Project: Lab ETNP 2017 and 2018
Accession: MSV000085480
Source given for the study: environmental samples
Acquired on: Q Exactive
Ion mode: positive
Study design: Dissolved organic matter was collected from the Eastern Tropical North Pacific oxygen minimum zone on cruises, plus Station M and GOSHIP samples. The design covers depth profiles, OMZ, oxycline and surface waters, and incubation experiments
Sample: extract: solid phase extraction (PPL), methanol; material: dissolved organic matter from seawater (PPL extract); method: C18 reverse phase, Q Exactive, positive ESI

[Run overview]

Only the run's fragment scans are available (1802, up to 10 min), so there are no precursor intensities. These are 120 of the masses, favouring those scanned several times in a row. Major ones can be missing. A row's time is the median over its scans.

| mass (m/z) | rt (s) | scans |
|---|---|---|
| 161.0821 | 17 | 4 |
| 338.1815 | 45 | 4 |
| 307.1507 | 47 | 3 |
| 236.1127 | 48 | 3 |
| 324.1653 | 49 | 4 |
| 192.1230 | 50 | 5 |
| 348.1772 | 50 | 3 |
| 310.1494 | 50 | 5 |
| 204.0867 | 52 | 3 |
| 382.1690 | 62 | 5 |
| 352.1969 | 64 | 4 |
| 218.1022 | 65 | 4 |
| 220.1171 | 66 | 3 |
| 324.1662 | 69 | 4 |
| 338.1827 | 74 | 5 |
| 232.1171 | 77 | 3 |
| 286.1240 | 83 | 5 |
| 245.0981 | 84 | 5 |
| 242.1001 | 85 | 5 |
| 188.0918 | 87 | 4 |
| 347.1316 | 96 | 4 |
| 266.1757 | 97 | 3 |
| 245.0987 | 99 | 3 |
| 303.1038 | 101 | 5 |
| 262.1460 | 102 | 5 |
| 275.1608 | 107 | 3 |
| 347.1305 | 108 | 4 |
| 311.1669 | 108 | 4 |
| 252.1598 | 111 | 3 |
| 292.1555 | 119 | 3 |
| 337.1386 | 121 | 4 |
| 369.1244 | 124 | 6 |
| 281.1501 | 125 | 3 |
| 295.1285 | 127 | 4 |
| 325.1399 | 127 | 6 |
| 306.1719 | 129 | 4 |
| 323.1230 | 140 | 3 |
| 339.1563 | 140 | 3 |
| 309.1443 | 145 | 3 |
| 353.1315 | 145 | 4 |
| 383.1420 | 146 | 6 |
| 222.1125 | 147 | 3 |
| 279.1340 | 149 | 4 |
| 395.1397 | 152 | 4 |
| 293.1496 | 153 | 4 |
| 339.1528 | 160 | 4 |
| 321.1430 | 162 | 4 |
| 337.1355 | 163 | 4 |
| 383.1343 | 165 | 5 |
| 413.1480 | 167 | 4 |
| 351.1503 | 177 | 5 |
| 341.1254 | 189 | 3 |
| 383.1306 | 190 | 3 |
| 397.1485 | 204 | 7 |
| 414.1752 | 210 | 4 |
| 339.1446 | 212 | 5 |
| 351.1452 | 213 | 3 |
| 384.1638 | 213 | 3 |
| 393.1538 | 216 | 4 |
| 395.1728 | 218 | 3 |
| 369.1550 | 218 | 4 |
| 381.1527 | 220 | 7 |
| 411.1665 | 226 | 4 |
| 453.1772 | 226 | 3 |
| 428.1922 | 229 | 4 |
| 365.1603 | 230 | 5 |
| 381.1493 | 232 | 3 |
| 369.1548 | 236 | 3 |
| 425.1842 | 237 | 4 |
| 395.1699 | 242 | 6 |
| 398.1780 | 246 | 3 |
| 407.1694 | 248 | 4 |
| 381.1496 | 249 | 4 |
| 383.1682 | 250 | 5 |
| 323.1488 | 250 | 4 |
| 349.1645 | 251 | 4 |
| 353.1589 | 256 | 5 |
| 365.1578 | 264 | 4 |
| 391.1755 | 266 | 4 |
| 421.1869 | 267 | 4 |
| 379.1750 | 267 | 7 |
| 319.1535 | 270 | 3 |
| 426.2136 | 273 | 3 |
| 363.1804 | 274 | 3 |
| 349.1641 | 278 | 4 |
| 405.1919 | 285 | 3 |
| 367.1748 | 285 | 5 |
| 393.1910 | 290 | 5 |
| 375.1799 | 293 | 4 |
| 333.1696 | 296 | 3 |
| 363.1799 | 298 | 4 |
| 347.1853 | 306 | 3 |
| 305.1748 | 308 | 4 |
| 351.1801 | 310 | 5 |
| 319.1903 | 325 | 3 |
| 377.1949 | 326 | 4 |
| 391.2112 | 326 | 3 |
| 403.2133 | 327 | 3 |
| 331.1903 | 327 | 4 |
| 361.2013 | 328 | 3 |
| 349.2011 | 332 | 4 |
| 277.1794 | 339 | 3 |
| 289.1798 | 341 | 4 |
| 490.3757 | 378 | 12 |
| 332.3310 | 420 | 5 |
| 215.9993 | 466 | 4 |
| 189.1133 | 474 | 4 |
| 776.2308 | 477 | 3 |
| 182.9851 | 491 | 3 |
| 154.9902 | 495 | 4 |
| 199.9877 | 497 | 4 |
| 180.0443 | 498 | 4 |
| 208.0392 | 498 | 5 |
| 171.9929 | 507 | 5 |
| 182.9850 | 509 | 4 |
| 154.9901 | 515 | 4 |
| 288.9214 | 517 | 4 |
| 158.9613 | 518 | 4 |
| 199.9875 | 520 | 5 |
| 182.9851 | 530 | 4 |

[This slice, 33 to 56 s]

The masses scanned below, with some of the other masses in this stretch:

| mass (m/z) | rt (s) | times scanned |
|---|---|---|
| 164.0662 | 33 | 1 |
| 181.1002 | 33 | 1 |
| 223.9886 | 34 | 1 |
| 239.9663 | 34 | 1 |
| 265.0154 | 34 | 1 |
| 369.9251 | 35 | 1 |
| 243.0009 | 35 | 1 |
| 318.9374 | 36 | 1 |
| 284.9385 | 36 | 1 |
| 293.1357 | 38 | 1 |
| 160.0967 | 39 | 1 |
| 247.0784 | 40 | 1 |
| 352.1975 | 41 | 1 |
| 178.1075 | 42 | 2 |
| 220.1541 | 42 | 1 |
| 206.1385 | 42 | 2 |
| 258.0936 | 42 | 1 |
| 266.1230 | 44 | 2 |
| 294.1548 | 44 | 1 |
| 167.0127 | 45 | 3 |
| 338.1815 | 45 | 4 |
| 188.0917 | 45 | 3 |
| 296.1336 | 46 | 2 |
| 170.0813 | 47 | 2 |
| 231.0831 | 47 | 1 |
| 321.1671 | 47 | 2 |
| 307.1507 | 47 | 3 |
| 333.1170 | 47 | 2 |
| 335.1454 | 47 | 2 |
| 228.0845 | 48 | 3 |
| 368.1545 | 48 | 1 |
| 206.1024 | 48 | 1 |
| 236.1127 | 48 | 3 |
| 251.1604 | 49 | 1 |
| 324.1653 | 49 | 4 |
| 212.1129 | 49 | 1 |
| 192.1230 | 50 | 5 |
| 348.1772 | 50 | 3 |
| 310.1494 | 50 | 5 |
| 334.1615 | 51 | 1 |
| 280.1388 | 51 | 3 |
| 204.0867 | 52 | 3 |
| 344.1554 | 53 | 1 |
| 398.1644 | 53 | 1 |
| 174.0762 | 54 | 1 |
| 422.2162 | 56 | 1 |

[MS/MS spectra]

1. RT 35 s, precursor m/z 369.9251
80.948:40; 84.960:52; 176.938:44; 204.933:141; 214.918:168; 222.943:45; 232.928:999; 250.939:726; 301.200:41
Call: Likely inorganic or metal-containing ion. Estimated probability 0.80.

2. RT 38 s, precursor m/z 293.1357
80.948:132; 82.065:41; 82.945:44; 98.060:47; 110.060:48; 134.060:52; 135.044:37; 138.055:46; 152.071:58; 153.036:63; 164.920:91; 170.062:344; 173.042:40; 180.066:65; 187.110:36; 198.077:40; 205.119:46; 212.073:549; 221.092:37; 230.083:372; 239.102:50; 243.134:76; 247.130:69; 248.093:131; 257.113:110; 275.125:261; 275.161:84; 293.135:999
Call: Tentative composition C14H22NaO5+. This ion alone may not settle the call.

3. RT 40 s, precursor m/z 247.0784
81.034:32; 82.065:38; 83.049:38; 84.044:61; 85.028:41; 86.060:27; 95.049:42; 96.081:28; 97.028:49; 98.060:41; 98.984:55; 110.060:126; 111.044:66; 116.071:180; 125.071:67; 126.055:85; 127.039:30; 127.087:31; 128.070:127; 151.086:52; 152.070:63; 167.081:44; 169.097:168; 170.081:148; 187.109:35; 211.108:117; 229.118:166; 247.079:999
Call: Tentative composition C8H16NaO7+. This scan alone may not settle the call.

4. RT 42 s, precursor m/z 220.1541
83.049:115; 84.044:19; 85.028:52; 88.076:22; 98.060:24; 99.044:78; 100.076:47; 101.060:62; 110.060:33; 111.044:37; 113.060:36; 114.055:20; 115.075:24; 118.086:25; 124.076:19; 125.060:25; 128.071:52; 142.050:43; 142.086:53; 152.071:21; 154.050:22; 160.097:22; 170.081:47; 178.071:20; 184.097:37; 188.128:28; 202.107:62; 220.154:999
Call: Ion C10H22NO4+, likely [M+H]+ of C10H21NO4; structure open. Estimated probability 0.77.
Fragment ions: m/z 83.049 C5H7O+; m/z 84.044 C4H6NO+; m/z 85.028 C4H5O2+; m/z 88.076 C4H10NO+ loss of C6H12O3; m/z 98.060 C5H8NO+; m/z 99.044 C5H7O2+; m/z 100.076 C5H10NO+ loss of C5H12O3; m/z 101.060 C5H9O2+ loss of C5H13NO2; m/z 110.060 C6H8NO+; m/z 111.044 C6H7O2+; m/z 113.060 C6H9O2+; m/z 114.055 C5H8NO2+; m/z 115.075 C6H11O2+ loss of C4H11NO2; m/z 118.086 C5H12NO2+ loss of C5H10O2; m/z 124.076 C7H10NO+; m/z 125.060 C7H9O2+; m/z 142.086 C7H12NO2+; m/z 160.097 C7H14NO3+ loss of C3H8O; m/z 188.128 C9H18NO3+ loss of CH4O; m/z 220.154 precursor

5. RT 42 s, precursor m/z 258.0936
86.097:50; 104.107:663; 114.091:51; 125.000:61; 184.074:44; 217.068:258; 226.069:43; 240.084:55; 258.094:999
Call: Tentatively Methyl 2-acetamido-2-deoxy-glucopyranoside, COC1OC(CO)C(O)C(O)C1NC(C)=O or a related isomer (C9H17NO6, [M+Na]+). This ion alone may not settle the call. Estimated probability 0.60.
Fragment ions: m/z 86.097 C5H12N+ loss of C4H5NaO6; m/z 104.107 C5H14NO+ loss of C4H3NaO5; m/z 114.091 C6H12NO+ loss of C3H5NaO5; m/z 217.068 C7H14NaO6+ loss of C2H3N; m/z 226.069 C8H13NNaO5+ loss of CH4O; m/z 240.084 C9H15NNaO5+ loss of H2O; m/z 258.094 precursor

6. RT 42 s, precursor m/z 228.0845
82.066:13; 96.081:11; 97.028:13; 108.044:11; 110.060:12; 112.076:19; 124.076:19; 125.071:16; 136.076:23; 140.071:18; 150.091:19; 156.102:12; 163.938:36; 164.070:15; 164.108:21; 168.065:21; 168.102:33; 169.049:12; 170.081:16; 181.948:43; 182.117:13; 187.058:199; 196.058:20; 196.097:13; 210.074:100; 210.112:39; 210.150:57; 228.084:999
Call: Ion C8H15NNaO5+, likely [M+Na]+ of C8H15NO5; structure open. This scan alone may not settle the call. Estimated probability 0.82.
Fragment ions: m/z 82.066 C5H8N+ loss of C3H7NaO5; m/z 96.081 C6H10N+ loss of C2H5NaO5; m/z 97.028 C5H5O2+; m/z 108.044 C6H6NO+; m/z 110.060 C6H8NO+; m/z 112.076 C6H10NO+ loss of C2H5NaO4; m/z 124.076 C7H10NO+; m/z 136.076 C8H10NO+; m/z 140.071 C7H10NO2+; m/z 168.065 C8H10NO3+; m/z 169.049 C8H9O4+; m/z 170.081 C8H12NO3+; m/z 187.058 C6H12NaO5+ loss of C2H3N; m/z 196.058 C7H11NNaO4+ loss of CH4O; m/z 210.074 C8H13NNaO4+ loss of H2O; m/z 228.084 precursor

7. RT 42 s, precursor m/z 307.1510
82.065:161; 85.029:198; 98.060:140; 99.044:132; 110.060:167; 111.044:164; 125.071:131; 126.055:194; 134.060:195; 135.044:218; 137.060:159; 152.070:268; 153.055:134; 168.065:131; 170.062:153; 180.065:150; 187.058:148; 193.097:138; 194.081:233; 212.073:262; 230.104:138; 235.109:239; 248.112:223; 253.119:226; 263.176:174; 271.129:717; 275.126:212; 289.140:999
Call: Losses from the precursor: H2O to 289.140, CH4O to 275.126, 3 H2O to 253.119. Formula candidates: C12H23N2O7+, score 0.64; C13H27N2O2S2+, score 0.14. The first would be C12H22N2O7 as [M+H]+. Under C12H23N2O7+: fragments: 289.140 C12H21N2O6+, 271.129 C12H19N2O5+, 253.119 C12H17N2O4+, 248.112 C10H18NO6+, 235.109 C12H15N2O3+, 194.081 C10H12NO3+, 193.097 C10H13N2O2+, 180.065 C9H10NO3+, 168.065 C8H10NO3+, 153.055 C8H9O3+, 152.070 C8H10NO2+, 137.060 C8H9O2+, 135.044 C8H7O2+, 134.060 C8H8NO+, 126.055 C6H8NO2+, 125.071 C6H9N2O+, 111.044 C6H7O2+, 110.060 C6H8NO+, 99.044 C5H7O2+, 98.060 C5H8NO+, 85.029 C4H5O2+, 82.065 C5H8N+.

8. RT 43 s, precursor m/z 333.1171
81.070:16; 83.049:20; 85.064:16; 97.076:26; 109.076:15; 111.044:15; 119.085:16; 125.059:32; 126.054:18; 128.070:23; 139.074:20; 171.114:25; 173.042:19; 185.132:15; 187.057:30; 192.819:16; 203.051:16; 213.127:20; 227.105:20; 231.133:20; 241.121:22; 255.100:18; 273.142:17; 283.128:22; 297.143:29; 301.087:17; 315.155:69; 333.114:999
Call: Tentative composition C12H22NaO9+. This scan alone may not settle the call.

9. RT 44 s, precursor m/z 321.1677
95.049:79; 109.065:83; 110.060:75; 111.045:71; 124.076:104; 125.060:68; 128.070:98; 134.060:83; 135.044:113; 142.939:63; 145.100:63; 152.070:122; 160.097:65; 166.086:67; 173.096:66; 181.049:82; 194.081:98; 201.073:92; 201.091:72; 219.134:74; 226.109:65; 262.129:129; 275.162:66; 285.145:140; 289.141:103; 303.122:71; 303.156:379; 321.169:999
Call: Losses from the precursor: CH4O to 289.141, CH2O2 to 275.162. Fragments with one fitting formula: 160.097 C7H14NO3+, 125.060 C7H9O2+, 124.076 C7H10NO+, 111.045 C6H7O2+, 110.060 C6H8NO+, 109.065 C7H9O+.

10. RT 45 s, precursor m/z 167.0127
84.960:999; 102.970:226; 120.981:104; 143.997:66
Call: Likely inorganic or metal-containing ion. Estimated probability 0.80.

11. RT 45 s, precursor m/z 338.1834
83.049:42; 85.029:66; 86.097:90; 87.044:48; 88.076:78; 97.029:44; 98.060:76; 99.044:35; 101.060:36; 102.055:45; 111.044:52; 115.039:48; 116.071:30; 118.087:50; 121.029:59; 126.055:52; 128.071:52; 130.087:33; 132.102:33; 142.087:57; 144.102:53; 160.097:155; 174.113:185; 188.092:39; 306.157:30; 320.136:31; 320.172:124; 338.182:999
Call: Losses from the precursor: CH4O to 306.157. Fragments with one fitting formula: 174.113 C8H16NO3+, 160.097 C7H14NO3+, 144.102 C7H14NO2+, 142.087 C7H12NO2+, 132.102 C6H14NO2+, 130.087 C6H12NO2+, 128.071 C6H10NO2+, 126.055 C6H8NO2+, 118.087 C5H12NO2+, 116.071 C5H10NO2+, 115.039 C5H7O3+, 111.044 C6H7O2+, 102.055 C4H8NO2+, 101.060 C5H9O2+, 99.044 C5H7O2+, 98.060 C5H8NO+, 97.029 C5H5O2+, 88.076 C4H10NO+, 87.044 C4H7O2+, 86.097 C5H12N+, 85.029 C4H5O2+, 83.049 C5H7O+. Often a marker: 86.097 (leucine or isoleucine immonium); isomers are possible.

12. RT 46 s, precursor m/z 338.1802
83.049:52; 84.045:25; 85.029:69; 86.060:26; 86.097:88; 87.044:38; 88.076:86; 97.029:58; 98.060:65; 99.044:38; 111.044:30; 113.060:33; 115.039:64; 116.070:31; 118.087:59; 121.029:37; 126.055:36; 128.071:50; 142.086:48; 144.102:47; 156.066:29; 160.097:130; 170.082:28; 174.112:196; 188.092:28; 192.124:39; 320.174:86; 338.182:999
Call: Ion C14H28NO8+, likely [M+H]+ of C14H27NO8; structure open. Estimated probability 0.72.
Fragment ions: m/z 83.049 C5H7O+; m/z 84.045 C4H6NO+; m/z 85.029 C4H5O2+; m/z 86.060 C4H8NO+; m/z 86.097 C5H12N+; m/z 87.044 C4H7O2+; m/z 88.076 C4H10NO+; m/z 97.029 C5H5O2+; m/z 98.060 C5H8NO+; m/z 99.044 C5H7O2+; m/z 111.044 C6H7O2+; m/z 113.060 C6H9O2+; m/z 115.039 C5H7O3+; m/z 116.070 C5H10NO2+; m/z 118.087 C5H12NO2+; m/z 121.029 C7H5O2+; m/z 126.055 C6H8NO2+; m/z 128.071 C6H10NO2+; m/z 142.086 C7H12NO2+ loss of C7H16O6; m/z 144.102 C7H14NO2+ loss of C7H14O6; m/z 156.066 C7H10NO3+; m/z 160.097 C7H14NO3+ loss of C7H14O5; m/z 170.082 C8H12NO3+; m/z 174.112 C8H16NO3+ loss of C6H12O5; m/z 188.092 C8H14NO4+ loss of C6H14O4; m/z 192.124 C8H18NO4+ loss of C6H10O4; m/z 338.182 precursor

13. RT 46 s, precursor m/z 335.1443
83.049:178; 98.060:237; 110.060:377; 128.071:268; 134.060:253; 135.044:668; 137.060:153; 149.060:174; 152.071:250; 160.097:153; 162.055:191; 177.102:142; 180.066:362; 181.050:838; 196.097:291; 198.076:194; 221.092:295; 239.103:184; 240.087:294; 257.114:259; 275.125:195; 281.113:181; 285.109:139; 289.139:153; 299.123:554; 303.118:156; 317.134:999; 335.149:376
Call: Tentatively 5,7-Di-N-acetyl-legionaminic acid, CC(=O)NC(C(C)O)C1OC(O)(C(=O)O)CC(O)C1NC(C)=O or a related isomer (C13H22N2O8, [M+H]+). Estimated probability 0.50.
Fragment ions: m/z 83.049 C5H7O+; m/z 98.060 C5H8NO+; m/z 110.060 C6H8NO+; m/z 128.071 C6H10NO2+; m/z 134.060 C8H8NO+; m/z 135.044 C8H7O2+; m/z 137.060 C8H9O2+ loss of C5H14N2O6; m/z 149.060 C9H9O2+; m/z 152.071 C8H10NO2+ loss of C5H13NO6; m/z 160.097 C7H14NO3+ loss of C6H9NO5; m/z 162.055 C9H8NO2+; m/z 177.102 C10H13N2O+; m/z 180.066 C9H10NO3+; m/z 181.050 C9H9O4+; m/z 196.097 C10H14NO3+ loss of C3H9NO5; m/z 198.076 C9H12NO4+ loss of C4H11NO4; m/z 221.092 C11H13N2O3+; m/z 239.103 C11H15N2O4+; m/z 240.087 C11H14NO5+; m/z 257.114 C11H17N2O5+ loss of C2H6O3; m/z 281.113 C13H17N2O5+ loss of 3 H2O; m/z 285.109 C12H17N2O6+; m/z 289.139 C12H21N2O6+ loss of CH2O2; m/z 299.123 C13H19N2O6+ loss of 2 H2O; m/z 303.118 C12H19N2O7+ loss of CH4O; m/z 317.134 C13H21N2O7+ loss of H2O
Structure candidates for C13H22N2O8 [M+H]+, most likely first: 14% 5,7-Di-N-acetyl-legionaminic acid, CC(=O)NC(C(C)O)C1OC(O)(C(=O)O)CC(O)C1NC(C)=O; 8% 5,7-diacetamido-4,6,8-trihydroxy-2-oxononanoic acid, CC(=O)NC(C(C)O)C(O)C(NC(C)=O)C(O)CC(=O)C(=O)O; 78% other

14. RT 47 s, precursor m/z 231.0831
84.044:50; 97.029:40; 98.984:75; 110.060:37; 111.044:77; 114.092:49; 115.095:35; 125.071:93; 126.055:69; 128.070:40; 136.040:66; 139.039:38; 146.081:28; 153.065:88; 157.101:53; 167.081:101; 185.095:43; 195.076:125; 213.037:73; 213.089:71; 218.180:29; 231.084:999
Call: Tentative composition C8H16NaO6+.

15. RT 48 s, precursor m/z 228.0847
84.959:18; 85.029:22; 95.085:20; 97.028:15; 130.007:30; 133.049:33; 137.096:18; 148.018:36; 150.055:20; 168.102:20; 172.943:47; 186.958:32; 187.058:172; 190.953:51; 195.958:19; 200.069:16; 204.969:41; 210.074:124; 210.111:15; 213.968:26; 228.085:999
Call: Ion C8H15NNaO5+, likely [M+Na]+ of C8H15NO5; structure open. Estimated probability 0.86.
Fragment ions: m/z 85.029 C4H5O2+ loss of C4H10NNaO3; m/z 95.085 C7H11+ loss of CH4NNaO5; m/z 97.028 C5H5O2+; m/z 133.049 C5H9O4+ loss of C3H6NNaO; m/z 150.055 C8H8NO2+; m/z 187.058 C6H12NaO5+ loss of C2H3N; m/z 210.074 C8H13NNaO4+ loss of H2O; m/z 228.085 precursor

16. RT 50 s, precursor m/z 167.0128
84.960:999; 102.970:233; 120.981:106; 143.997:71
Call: Likely inorganic or metal-containing ion. Estimated probability 0.80.

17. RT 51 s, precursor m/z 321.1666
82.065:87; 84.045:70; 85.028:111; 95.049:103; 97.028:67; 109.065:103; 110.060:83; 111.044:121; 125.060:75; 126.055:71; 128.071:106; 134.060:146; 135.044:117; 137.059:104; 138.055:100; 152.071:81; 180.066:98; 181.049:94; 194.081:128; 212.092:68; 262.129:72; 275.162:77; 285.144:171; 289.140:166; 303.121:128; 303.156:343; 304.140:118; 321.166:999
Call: Tentative composition C13H25N2O7+. This scan alone may not settle the call. Estimated probability 0.78.
Fragment ions: m/z 82.065 C5H8N+; m/z 84.045 C4H6NO+; m/z 85.028 C4H5O2+; m/z 95.049 C6H7O+; m/z 97.028 C5H5O2+; m/z 109.065 C7H9O+; m/z 110.060 C6H8NO+; m/z 111.044 C6H7O2+; m/z 125.060 C7H9O2+ loss of C6H16N2O5; m/z 126.055 C6H8NO2+ loss of C7H17NO5; m/z 128.071 C6H10NO2+ loss of C7H15NO5; m/z 134.060 C8H8NO+; m/z 135.044 C8H7O2+; m/z 137.059 C8H9O2+; m/z 138.055 C7H8NO2+; m/z 152.071 C8H10NO2+; m/z 194.081 C10H12NO3+; m/z 212.092 C10H14NO4+; m/z 262.129 C11H20NO6+ loss of C2H5NO; m/z 285.144 C13H21N2O5+ loss of 2 H2O; m/z 289.140 C12H21N2O6+ loss of CH4O; m/z 303.156 C13H23N2O6+ loss of H2O; m/z 304.140 C13H22NO7+ loss of NH3; m/z 321.166 precursor

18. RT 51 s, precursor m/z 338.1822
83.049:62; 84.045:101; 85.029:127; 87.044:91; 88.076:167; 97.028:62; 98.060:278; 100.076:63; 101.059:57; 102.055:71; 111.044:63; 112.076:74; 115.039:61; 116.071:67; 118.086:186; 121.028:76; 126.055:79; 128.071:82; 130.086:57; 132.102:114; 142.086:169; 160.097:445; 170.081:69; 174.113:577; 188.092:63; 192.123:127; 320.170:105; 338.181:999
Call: Ion C14H28NO8+, likely [M+H]+ of C14H27NO8; structure open. Estimated probability 0.89.
Fragment ions: m/z 83.049 C5H7O+; m/z 84.045 C4H6NO+; m/z 85.029 C4H5O2+; m/z 87.044 C4H7O2+; m/z 88.076 C4H10NO+; m/z 97.028 C5H5O2+; m/z 98.060 C5H8NO+; m/z 100.076 C5H10NO+; m/z 101.059 C5H9O2+; m/z 102.055 C4H8NO2+; m/z 111.044 C6H7O2+; m/z 112.076 C6H10NO+; m/z 115.039 C5H7O3+; m/z 116.071 C5H10NO2+; m/z 118.086 C5H12NO2+; m/z 121.028 C7H5O2+; m/z 126.055 C6H8NO2+; m/z 128.071 C6H10NO2+; m/z 130.086 C6H12NO2+; m/z 132.102 C6H14NO2+; m/z 142.086 C7H12NO2+ loss of C7H16O6; m/z 160.097 C7H14NO3+ loss of C7H14O5; m/z 170.081 C8H12NO3+; m/z 174.113 C8H16NO3+ loss of C6H12O5; m/z 188.092 C8H14NO4+ loss of C6H14O4; m/z 192.123 C8H18NO4+ loss of C6H10O4; m/z 320.170 C14H26NO7+ loss of H2O; m/z 338.181 precursor

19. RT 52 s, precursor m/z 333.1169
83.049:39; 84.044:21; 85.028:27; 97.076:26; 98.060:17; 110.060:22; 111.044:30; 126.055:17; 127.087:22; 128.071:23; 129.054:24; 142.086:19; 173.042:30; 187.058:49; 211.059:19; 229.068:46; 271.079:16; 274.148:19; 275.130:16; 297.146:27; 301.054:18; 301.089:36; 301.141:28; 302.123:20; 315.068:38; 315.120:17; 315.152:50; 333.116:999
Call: Tentative composition C12H22NaO9+. This scan alone may not settle the call.

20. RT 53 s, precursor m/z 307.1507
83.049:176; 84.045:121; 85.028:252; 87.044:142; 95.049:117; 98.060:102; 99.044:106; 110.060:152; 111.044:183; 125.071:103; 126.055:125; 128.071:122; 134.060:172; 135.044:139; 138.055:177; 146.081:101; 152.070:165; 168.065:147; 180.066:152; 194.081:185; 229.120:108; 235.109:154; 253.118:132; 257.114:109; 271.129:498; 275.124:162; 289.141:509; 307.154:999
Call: Losses from the precursor: H2O to 289.141, CH4O to 275.124, 2 H2O to 271.129, 3 H2O to 253.118. Formula candidates: C12H23N2O7+, score 0.74; C13H27N2O2S2+, score 0.18. The first would be C12H22N2O7 as [M+H]+. Under C12H23N2O7+: assigned ions: 289.141 C12H21N2O6+, 275.124 C11H19N2O6+, 271.129 C12H19N2O5+, 257.114 C11H17N2O5+, 253.118 C12H17N2O4+, 194.081 C10H12NO3+, 180.066 C9H10NO3+, 168.065 C8H10NO3+, 152.070 C8H10NO2+, 146.081 C6H12NO3+, 138.055 C7H8NO2+, 135.044 C8H7O2+, 134.060 C8H8NO+, 128.071 C6H10NO2+, 126.055 C6H8NO2+, 125.071 C6H9N2O+, 111.044 C6H7O2+, 110.060 C6H8NO+, 99.044 C5H7O2+, 98.060 C5H8NO+, 95.049 C6H7O+, 87.044 C4H7O2+, 85.028 C4H5O2+, 84.045 C4H6NO+, 83.049 C5H7O+.

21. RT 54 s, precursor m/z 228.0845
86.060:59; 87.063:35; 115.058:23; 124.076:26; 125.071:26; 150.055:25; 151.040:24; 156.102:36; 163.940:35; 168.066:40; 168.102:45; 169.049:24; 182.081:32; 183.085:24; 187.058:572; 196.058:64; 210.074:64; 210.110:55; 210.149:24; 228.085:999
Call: Tentative composition C8H15NNaO5+. Estimated probability 0.66.
Fragment ions: m/z 86.060 C4H8NO+ loss of C4H7NaO4; m/z 124.076 C7H10NO+; m/z 150.055 C8H8NO2+; m/z 151.040 C8H7O3+; m/z 168.066 C8H10NO3+; m/z 169.049 C8H9O4+; m/z 187.058 C6H12NaO5+ loss of C2H3N; m/z 196.058 C7H11NNaO4+ loss of CH4O; m/z 210.074 C8H13NNaO4+ loss of H2O; m/z 228.085 precursor

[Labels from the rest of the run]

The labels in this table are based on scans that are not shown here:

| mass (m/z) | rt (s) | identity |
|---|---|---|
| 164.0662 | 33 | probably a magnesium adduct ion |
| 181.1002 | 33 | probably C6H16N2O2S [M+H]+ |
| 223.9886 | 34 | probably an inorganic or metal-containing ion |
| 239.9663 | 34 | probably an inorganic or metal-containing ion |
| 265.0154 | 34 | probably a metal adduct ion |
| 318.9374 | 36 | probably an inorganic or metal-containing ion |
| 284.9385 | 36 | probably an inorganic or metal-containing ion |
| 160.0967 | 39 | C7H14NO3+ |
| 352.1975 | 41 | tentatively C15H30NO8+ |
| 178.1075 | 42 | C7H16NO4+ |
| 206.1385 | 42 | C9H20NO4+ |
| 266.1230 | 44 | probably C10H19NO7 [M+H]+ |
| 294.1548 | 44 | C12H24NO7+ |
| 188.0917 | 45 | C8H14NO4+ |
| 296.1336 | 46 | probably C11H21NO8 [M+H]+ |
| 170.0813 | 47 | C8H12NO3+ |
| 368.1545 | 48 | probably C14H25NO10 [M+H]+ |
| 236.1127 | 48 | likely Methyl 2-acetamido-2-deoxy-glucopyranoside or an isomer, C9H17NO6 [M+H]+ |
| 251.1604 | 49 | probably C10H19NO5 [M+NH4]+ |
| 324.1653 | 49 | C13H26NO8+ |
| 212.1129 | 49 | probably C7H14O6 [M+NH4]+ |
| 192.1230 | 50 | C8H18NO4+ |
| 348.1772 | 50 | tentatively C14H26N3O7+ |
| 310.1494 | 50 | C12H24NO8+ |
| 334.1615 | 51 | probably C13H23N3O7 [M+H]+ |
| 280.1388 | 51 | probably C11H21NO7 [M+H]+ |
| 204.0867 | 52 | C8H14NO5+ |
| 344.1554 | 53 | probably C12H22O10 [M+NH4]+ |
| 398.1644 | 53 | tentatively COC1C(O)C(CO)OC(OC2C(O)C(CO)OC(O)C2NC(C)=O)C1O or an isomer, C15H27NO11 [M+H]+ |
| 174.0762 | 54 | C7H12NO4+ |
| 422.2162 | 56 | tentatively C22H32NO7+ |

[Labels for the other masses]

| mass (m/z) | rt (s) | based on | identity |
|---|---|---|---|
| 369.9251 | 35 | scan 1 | probably an inorganic or metal-containing ion |
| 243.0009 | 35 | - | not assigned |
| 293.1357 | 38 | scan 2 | tentatively C14H22NaO5+ |
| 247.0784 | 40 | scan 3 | tentatively C8H16NaO7+ |
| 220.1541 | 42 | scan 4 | probably C10H21NO4 [M+H]+ |
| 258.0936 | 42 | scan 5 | tentatively Methyl 2-acetamido-2-deoxy-glucopyranoside or an isomer, C9H17NO6 [M+Na]+ |
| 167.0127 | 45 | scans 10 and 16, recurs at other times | probably an inorganic or metal-containing ion (perhaps background, or a peak's tail) |
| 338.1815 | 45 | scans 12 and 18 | probably C14H27NO8 [M+H]+ |
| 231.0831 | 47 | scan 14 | tentatively C8H16NaO6+ |
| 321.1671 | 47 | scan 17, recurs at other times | tentatively C13H25N2O7+ (perhaps background, or a peak's tail) |
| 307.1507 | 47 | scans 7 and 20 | not assigned |
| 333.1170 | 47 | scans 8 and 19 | tentatively C12H22NaO9+ |
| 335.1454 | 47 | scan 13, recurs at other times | tentatively 5,7-Di-N-acetyl-legionaminic acid or an isomer, C13H22N2O8 [M+H]+ (perhaps background, or a peak's tail) |
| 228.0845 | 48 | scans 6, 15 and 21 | probably C8H15NO5 [M+Na]+ |
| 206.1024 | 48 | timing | probably [M+H]+ of the molecule that gives 228.0845 (C8H15NO5) |

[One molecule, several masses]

- At 48 s, 2 masses probably come from one molecule, C8H15NO5: 228.0845 [M+Na]+ and 206.1024 [M+H]+.